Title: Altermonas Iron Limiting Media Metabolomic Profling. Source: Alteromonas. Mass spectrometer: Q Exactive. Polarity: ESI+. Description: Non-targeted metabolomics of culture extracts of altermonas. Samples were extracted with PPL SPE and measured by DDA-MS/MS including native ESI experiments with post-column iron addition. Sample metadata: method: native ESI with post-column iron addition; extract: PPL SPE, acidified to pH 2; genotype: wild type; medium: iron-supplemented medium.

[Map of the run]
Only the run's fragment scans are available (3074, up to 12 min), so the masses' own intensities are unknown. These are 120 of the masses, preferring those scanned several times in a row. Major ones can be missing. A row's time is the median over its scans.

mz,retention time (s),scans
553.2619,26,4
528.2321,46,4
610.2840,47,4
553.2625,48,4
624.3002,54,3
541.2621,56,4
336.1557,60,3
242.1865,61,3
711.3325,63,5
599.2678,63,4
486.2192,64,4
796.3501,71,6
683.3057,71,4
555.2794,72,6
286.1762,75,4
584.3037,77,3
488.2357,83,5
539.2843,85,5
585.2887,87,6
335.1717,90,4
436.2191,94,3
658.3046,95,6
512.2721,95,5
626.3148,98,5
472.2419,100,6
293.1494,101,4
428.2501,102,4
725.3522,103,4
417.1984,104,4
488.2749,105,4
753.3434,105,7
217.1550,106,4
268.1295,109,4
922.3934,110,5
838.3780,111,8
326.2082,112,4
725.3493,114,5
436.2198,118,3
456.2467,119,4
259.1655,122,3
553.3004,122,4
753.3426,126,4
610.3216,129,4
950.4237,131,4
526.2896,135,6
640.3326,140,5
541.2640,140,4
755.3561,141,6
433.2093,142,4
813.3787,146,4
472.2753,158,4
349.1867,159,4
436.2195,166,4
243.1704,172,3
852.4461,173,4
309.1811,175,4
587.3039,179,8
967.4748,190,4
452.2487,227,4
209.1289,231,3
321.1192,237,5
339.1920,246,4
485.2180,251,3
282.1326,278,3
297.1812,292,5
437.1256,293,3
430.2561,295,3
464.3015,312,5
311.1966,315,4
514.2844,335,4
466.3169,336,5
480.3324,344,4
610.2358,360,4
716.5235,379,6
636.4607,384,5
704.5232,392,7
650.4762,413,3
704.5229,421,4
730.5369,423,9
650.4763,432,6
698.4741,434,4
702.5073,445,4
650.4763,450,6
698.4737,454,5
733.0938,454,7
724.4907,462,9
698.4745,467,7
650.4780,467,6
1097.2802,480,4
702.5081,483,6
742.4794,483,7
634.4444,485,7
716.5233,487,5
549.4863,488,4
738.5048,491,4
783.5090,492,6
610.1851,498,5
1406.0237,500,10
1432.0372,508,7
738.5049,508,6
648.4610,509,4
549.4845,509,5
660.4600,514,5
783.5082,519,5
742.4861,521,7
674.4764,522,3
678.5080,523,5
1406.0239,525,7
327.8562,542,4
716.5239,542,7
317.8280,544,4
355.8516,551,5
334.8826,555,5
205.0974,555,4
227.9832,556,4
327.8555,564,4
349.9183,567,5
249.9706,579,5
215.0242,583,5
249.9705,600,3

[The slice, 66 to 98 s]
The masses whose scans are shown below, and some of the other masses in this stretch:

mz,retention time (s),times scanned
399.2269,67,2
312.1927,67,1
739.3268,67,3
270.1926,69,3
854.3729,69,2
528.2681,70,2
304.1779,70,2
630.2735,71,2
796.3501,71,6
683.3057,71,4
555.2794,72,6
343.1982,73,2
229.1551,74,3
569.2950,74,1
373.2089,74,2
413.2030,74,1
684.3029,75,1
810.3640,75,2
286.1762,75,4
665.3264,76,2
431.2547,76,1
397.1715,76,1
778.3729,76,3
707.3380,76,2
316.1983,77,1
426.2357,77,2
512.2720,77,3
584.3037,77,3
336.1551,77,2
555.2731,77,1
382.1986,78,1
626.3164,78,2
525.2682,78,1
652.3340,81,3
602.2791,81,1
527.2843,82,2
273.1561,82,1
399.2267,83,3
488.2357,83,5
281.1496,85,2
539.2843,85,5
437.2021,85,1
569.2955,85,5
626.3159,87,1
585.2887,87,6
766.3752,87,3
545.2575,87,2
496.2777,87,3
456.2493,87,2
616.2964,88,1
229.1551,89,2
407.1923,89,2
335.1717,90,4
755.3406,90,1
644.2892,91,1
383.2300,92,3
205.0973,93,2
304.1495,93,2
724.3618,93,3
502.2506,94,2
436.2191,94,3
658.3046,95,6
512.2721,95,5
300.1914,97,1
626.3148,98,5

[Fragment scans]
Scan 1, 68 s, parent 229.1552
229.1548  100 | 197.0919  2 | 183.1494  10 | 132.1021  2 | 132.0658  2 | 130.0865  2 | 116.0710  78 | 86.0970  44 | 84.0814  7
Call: Fragment formulas: 183.1494 C10H19N2O+, 116.0710 C5H10NO2+, 86.0970 C5H12N+. Tentatively H-Ile-Pro-OH, CCC(C)C(N)C(=O)N1CCCC1C(=O)O or a related isomer (C11H20N2O3, [M+H]+). Class: Carboxylic acids and derivatives.
Chance of each structure for C11H20N2O3 [M+H]+:
- H-Ile-Pro-OH, CCC(C)C(N)C(=O)N1CCCC1C(=O)O (18%)
- Leucylproline, CC(C)CC(N)C(=O)N1CCCC1C(=O)O (14%)
- not listed (68%)

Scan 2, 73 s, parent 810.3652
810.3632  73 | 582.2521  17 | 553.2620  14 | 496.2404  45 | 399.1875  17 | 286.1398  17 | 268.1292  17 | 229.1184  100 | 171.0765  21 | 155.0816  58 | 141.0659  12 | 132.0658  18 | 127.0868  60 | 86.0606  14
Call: Assigned product ions: 229.1184 C10H17N2O4+, 171.0765 C7H11N2O3+, 155.0816 C7H11N2O2+, 127.0868 C6H11N2O+. Ion formula probably C34H52N9O14+.

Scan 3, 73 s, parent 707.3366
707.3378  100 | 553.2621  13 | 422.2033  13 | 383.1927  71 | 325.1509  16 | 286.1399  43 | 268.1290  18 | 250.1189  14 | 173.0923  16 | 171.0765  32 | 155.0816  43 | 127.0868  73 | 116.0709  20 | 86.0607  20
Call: C31H47N8O11+; most likely C31H46N8O11 as [M+H]+. No structure assigned. Class: Polypeptides.
Chance of each structure for C31H46N8O11 [M+H]+:
- NCC(=O)N1CCCC1C(=O)N1CC(O)CC1C(=O)NCC(=O)N1CCCC1C(=O)N1CC(O)CC1C(=O)NCC(=O)N1CCCC1C(=O)O (in silico) (11%)
- not listed (89%)

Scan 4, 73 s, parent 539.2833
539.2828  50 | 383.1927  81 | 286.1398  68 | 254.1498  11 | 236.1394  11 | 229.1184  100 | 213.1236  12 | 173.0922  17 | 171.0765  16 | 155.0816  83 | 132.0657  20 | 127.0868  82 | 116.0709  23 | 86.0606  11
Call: Assigned ions: 383.1927 C17H27N4O6+, 229.1184 C10H17N2O4+, 155.0816 C7H11N2O2+, 127.0868 C6H11N2O+. Ion formula probably C24H39N6O8+.

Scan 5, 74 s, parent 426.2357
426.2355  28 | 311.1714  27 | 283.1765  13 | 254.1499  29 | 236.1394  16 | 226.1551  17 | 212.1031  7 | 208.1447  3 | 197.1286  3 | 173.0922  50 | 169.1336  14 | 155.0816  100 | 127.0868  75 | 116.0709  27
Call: Assigned product ions: 254.1499 C12H20N3O3+, 173.0922 C7H13N2O3+, 155.0816 C7H11N2O2+, 127.0868 C6H11N2O+. [M+H]+ of C19H31N5O6; probably CC(C)C(NC(=O)C1CCCN1C(=O)CN)C(=O)NCC(=O)N1CCCC1C(=O)O or a near isomer. Class: Polypeptides.

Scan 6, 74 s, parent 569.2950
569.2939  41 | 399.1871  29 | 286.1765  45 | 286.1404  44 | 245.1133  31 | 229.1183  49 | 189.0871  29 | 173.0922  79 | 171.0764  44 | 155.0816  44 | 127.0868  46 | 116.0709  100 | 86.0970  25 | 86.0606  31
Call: C25H41N6O9+; most likely C25H40N6O9 as [M+H]+. No structure assigned. A better scan would help confirm this.

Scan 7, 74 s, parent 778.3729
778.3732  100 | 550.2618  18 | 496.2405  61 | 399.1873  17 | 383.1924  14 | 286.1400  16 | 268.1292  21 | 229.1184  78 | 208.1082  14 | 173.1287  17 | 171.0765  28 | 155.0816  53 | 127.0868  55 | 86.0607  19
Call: Fragments: 268.1292 C12H18N3O4+, 229.1184 C10H17N2O4+, 171.0765 C7H11N2O3+, 155.0816 C7H11N2O2+, 127.0868 C6H11N2O+, 86.0607 C4H8NO+. C34H52N9O12+; most likely C34H51N9O12 as [M+H]+. No structure assigned.

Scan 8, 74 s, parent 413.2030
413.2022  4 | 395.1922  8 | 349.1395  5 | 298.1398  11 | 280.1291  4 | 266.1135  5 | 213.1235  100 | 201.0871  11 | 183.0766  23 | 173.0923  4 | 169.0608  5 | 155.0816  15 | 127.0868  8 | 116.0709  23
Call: Ion formula probably C18H29N4O7+. Another ion of the same compound would help confirm this.

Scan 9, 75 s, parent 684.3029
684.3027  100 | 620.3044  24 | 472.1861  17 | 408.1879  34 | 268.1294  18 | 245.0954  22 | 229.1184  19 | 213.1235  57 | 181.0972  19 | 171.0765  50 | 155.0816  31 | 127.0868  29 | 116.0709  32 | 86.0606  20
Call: C29H46N7O10S+; most likely C29H45N7O10S as [M+H]+. No structure assigned.

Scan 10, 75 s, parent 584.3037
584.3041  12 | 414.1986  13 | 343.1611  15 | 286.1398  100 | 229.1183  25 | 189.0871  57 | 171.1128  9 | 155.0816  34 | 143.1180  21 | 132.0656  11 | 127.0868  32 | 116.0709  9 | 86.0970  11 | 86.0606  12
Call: Fragments: 286.1398 C12H20N3O5+, 189.0871 C7H13N2O4+. Ion formula probably C25H42N7O9+.

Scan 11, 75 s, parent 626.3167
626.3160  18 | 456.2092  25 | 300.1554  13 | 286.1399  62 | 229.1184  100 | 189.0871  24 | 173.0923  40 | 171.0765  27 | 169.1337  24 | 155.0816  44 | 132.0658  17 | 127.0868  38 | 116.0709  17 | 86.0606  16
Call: C27H44N7O10+; most likely C27H43N7O10 as [M+H]+. No structure assigned. A better scan would help confirm this.
Chance of each structure for C27H43N7O10 [M+H]+:
- CC(C)C(N)C(=O)NCC(=O)N1CCCC1C(=O)N1CC(O)CC1C(=O)NCC(=O)N1CCCC1C(=O)NC(CO)C(=O)O (in silico) (13%)
- not listed (87%)

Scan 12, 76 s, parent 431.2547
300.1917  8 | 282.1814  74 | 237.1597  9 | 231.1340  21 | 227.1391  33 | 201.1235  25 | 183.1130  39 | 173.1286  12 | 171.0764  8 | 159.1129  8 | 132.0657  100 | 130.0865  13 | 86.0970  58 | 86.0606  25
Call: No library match. No confident formula. Small ions: 173.1286 C8H17N2O2+, 132.0657 C5H10NO3+, 130.0865 C6H12NO2+, 86.0970 C5H12N+, 86.0606 C4H8NO+. Possible markers: 86.0970 (leucine or isoleucine immonium).

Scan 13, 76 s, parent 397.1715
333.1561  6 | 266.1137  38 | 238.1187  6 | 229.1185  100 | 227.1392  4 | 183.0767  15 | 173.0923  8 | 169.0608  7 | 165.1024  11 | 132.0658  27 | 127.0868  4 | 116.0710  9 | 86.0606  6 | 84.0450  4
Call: Ion formula probably C17H25N4O7+. Another ion of the same compound would help confirm this.

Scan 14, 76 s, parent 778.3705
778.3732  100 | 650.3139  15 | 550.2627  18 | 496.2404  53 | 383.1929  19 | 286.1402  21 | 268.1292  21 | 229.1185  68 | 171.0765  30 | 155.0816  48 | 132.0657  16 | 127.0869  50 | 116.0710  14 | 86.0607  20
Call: C34H52N9O12+; most likely C34H51N9O12 as [M+H]+. No structure assigned.

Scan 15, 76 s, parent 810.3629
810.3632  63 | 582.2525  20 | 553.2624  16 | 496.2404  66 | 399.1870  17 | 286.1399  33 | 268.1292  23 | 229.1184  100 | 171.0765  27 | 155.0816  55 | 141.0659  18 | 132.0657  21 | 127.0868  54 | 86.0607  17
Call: Fragments: 229.1184 C10H17N2O4+, 155.0816 C7H11N2O2+. Ion formula probably C34H52N9O14+.

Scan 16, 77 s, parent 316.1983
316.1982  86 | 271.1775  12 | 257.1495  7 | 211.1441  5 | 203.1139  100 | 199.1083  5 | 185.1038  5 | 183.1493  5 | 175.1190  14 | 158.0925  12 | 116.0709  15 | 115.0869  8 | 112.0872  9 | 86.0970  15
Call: Fragments: 203.1139 C7H15N4O3+, 175.1190 C6H15N4O2+, 116.0709 C5H10NO2+, 86.0970 C5H12N+. C13H26N5O4+; most likely C13H25N5O4 as [M+H]+. No structure assigned. Class: Carboxylic acids and derivatives.

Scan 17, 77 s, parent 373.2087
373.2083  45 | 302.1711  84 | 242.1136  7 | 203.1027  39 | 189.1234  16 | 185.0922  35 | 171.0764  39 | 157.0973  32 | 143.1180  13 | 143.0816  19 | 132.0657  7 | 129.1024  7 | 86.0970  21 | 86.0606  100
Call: Peaks explained: 302.1711 C13H24N3O5+, 171.0764 C7H11N2O3+, 86.0606 C4H8NO+. C16H29N4O6+; most likely C16H28N4O6 as [M+H]+. No structure assigned. Class: Carboxylic acids and derivatives.
Chance of each structure for C16H28N4O6 [M+H]+:
- CC(C)CC(NC(=O)CNC(=O)C1CC(O)CN1C(=O)C(C)N)C(=O)O (in silico) (9%)
- CCC(C)C(NC(=O)CNC(=O)C1CC(O)CN1C(=O)C(C)N)C(=O)O (in silico) (3%)
- not listed (88%)

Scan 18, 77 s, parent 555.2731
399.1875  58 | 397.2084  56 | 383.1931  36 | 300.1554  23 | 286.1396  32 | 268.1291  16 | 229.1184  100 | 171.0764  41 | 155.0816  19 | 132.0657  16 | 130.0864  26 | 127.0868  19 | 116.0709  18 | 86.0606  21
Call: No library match. No confident formula. Small ions: 171.0764 C7H11N2O3+, 155.0816 C7H11N2O2+, 130.0864 C6H12NO2+, 127.0868 C6H11N2O+, 86.0606 C4H8NO+.

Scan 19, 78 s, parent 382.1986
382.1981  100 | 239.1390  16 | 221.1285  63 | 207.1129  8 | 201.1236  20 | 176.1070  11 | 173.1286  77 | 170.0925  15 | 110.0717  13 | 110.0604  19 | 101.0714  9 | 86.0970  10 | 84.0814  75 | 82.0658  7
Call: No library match. Candidate ion formulas, none certain: C18H28N3O6+ 0.56. Top candidate: [M+H]+ of C18H27N3O6. Under C18H28N3O6+: fragments: 221.1285 C12H17N2O2+, 173.1286 C8H17N2O2+, 84.0814 C5H10N+.

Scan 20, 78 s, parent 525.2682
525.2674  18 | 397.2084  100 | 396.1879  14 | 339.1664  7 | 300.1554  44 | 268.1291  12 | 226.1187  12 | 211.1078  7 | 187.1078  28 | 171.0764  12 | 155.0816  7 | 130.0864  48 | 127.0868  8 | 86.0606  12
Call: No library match. Candidate ion formulas, none certain: C23H37N6O8+ 0.10. Small ions: 171.0764 C7H11N2O3+, 155.0816 C7H11N2O2+, 130.0864 C6H12NO2+, 127.0868 C6H11N2O+, 86.0606 C4H8NO+.

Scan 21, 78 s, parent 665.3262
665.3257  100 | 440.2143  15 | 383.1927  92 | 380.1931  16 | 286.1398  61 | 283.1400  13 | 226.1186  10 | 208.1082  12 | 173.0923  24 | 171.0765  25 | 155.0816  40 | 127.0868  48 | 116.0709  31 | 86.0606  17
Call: Fragment formulas: 286.1398 C12H20N3O5+, 127.0868 C6H11N2O+. C29H45N8O10+; most likely C29H44N8O10 as [M+H]+. No structure assigned. Class: Polypeptides.
Chance of each structure for C29H44N8O10 [M+H]+:
- CC(NC(=O)C1CCCN1C(=O)CN)C(=O)NCC(=O)N1CCCC1C(=O)N1CC(O)CC1C(=O)NCC(=O)N1CCCC1C(=O)O (in silico) (15%)
- not listed (85%)

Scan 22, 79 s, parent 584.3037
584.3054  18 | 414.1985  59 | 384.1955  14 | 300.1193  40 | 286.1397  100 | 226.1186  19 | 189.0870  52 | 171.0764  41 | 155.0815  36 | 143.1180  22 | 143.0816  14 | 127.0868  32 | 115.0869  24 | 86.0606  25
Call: Peaks explained: 414.1985 C17H28N5O7+, 286.1397 C12H20N3O5+, 189.0870 C7H13N2O4+. Ion formula probably C25H42N7O9+.

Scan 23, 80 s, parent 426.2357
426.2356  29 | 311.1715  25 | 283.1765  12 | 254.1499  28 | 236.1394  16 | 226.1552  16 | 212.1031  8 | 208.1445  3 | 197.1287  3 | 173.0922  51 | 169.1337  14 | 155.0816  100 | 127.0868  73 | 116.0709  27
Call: Fragment formulas: 254.1499 C12H20N3O3+, 173.0922 C7H13N2O3+, 155.0816 C7H11N2O2+, 127.0868 C6H11N2O+. [M+H]+ of C19H31N5O6; probably CC(C)C(NC(=O)C1CCCN1C(=O)CN)C(=O)NCC(=O)N1CCCC1C(=O)O or a near isomer. Class: Polypeptides.

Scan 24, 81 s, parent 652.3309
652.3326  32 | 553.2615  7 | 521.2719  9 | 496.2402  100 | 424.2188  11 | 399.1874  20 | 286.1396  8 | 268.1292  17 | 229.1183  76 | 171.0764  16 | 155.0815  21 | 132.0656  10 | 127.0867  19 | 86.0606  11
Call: Peaks explained: 496.2402 C22H34N5O8+, 399.1874 C17H27N4O7+, 268.1292 C12H18N3O4+, 229.1183 C10H17N2O4+, 155.0815 C7H11N2O2+, 127.0867 C6H11N2O+. C29H46N7O10+; most likely C29H45N7O10 as [M+H]+. No structure assigned.

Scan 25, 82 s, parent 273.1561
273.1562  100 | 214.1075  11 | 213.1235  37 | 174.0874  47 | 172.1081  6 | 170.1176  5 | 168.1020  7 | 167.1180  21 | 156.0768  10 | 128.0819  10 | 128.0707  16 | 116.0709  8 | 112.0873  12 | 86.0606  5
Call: Peaks explained: 213.1235 C10H17N2O3+, 174.0874 C6H12N3O3+, 167.1180 C9H15N2O+, 128.0707 C6H10NO2+. C11H21N4O4+; most likely C11H20N4O4 as [M+H]+. No structure assigned. Class: Carboxylic acids and derivatives.

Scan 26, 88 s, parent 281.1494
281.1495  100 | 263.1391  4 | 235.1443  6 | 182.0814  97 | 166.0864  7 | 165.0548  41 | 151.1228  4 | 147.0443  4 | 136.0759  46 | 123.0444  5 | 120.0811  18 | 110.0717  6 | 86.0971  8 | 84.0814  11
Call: Assigned ions: 182.0814 C9H12NO3+, 165.0548 C9H9O3+, 136.0759 C8H10NO+, 120.0811 C8H10N+. C14H21N2O4+; most likely C14H20N2O4 as [M+H]+. No structure assigned. Class: Carboxylic acids and derivatives.
Chance of each structure for C14H20N2O4 [M+H]+:
- Val-Tyr, CC(C)C(N)C(=O)NC(Cc1ccc(O)cc1)C(=O)O (13%)
- 2-(5-aminopentanoylamino)-3-(4-hydroxyphenyl)propanoic acid, NCCCCC(=O)NC(Cc1ccc(O)cc1)C(=O)O (9%)
- Tyrosyl-Valine, CC(C)C(NC(=O)C(N)Cc1ccc(O)cc1)C(=O)O (6%)
- not listed (72%)

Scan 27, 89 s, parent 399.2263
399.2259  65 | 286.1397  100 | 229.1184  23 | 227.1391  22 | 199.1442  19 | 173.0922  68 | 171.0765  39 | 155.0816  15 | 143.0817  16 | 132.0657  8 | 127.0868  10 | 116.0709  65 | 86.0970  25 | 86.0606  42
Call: Assigned product ions: 286.1397 C12H20N3O5+, 173.0922 C7H13N2O3+, 171.0765 C7H11N2O3+, 116.0709 C5H10NO2+, 86.0970 C5H12N+, 86.0606 C4H8NO+. Ion formula probably C18H31N4O6+.

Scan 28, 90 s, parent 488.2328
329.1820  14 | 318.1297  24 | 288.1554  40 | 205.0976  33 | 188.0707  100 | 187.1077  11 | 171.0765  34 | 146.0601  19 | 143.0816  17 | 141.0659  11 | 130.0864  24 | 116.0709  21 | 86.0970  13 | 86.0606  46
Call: Peaks explained: 288.1554 C12H22N3O5+, 188.0707 C11H10NO2+, 171.0765 C7H11N2O3+, 86.0606 C4H8NO+. Ion formula probably C20H34N5O9+.

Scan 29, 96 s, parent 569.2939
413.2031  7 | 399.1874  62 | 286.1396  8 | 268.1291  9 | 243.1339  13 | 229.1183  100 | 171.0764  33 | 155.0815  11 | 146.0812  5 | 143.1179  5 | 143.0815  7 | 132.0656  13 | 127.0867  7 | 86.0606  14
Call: Assigned ions: 399.1874 C17H27N4O7+, 229.1183 C10H17N2O4+. C25H41N6O9+; most likely C25H40N6O9 as [M+H]+. No structure assigned.
Chance of each structure for C25H40N6O9 [M+H]+:
- CC(C)CC(NC(=O)CN)C(=O)N1CC(O)CC1C(=O)NCC(=O)N1CCCC1C(=O)N1CC(O)CC1C(=O)O (in silico) (8%)
- CCC(C)C(NC(=O)CN)C(=O)N1CC(O)CC1C(=O)NCC(=O)N1CCCC1C(=O)N1CC(O)CC1C(=O)O (in silico) (3%)
- not listed (89%)

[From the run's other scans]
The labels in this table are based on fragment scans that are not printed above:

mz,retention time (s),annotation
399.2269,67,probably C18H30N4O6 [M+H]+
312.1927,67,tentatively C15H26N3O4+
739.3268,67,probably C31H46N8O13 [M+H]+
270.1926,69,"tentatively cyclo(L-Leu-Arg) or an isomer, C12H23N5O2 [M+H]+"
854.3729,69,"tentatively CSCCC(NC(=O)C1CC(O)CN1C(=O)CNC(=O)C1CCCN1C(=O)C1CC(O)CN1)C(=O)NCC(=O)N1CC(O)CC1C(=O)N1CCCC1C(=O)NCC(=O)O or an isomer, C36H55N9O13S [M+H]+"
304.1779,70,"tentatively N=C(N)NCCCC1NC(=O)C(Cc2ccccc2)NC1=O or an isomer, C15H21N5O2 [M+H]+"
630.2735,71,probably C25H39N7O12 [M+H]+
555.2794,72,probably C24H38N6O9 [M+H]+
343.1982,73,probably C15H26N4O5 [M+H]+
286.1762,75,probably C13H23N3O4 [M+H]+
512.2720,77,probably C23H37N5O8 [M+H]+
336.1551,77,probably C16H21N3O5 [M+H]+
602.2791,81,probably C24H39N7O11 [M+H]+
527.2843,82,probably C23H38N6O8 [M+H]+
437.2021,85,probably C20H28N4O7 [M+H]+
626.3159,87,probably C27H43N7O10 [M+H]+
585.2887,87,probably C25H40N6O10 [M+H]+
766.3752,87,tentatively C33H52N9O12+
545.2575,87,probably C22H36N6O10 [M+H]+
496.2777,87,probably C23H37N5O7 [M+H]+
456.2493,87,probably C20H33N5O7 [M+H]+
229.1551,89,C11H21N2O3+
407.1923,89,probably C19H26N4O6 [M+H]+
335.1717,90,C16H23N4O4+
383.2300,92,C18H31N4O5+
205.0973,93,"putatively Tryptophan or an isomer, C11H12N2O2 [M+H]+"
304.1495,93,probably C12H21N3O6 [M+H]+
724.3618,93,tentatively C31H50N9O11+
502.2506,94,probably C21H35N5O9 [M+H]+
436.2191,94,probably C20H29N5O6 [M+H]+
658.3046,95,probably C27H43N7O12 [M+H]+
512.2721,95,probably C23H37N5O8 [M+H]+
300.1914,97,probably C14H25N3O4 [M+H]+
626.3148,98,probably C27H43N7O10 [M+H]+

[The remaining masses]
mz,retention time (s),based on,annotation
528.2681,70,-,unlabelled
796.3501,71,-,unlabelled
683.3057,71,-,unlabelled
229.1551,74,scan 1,"tentatively H-Ile-Pro-OH or an isomer, C11H20N2O3 [M+H]+"
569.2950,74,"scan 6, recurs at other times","probably C25H40N6O9 [M+H]+ (perhaps background, or a peak's tail)"
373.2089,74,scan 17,probably C16H28N4O6 [M+H]+
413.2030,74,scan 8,tentatively C18H29N4O7+
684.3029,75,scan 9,probably C29H45N7O10S [M+H]+
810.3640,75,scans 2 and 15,tentatively C34H52N9O14+
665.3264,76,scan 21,probably C29H44N8O10 [M+H]+
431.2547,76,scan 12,unlabelled
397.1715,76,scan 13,tentatively C17H25N4O7+
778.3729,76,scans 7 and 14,probably C34H51N9O12 [M+H]+
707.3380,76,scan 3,probably C31H46N8O11 [M+H]+
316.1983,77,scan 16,probably C13H25N5O4 [M+H]+
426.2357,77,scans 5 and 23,"likely CC(C)C(NC(=O)C1CCCN1C(=O)CN)C(=O)NCC(=O)N1CCCC1C(=O)O or an isomer, C19H31N5O6 [M+H]+"
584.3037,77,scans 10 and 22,tentatively C25H42N7O9+
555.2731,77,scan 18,unlabelled
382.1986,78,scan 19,unlabelled
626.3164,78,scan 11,probably C27H43N7O10 [M+H]+
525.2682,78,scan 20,unlabelled
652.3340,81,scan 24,probably C29H45N7O10 [M+H]+
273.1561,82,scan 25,probably C11H20N4O4 [M+H]+
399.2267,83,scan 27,tentatively C18H31N4O6+
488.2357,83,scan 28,tentatively C20H34N5O9+
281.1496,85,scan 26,probably C14H20N2O4 [M+H]+
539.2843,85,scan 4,tentatively C24H39N6O8+
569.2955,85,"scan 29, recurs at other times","probably C25H40N6O9 [M+H]+ (perhaps background, or a peak's tail)"
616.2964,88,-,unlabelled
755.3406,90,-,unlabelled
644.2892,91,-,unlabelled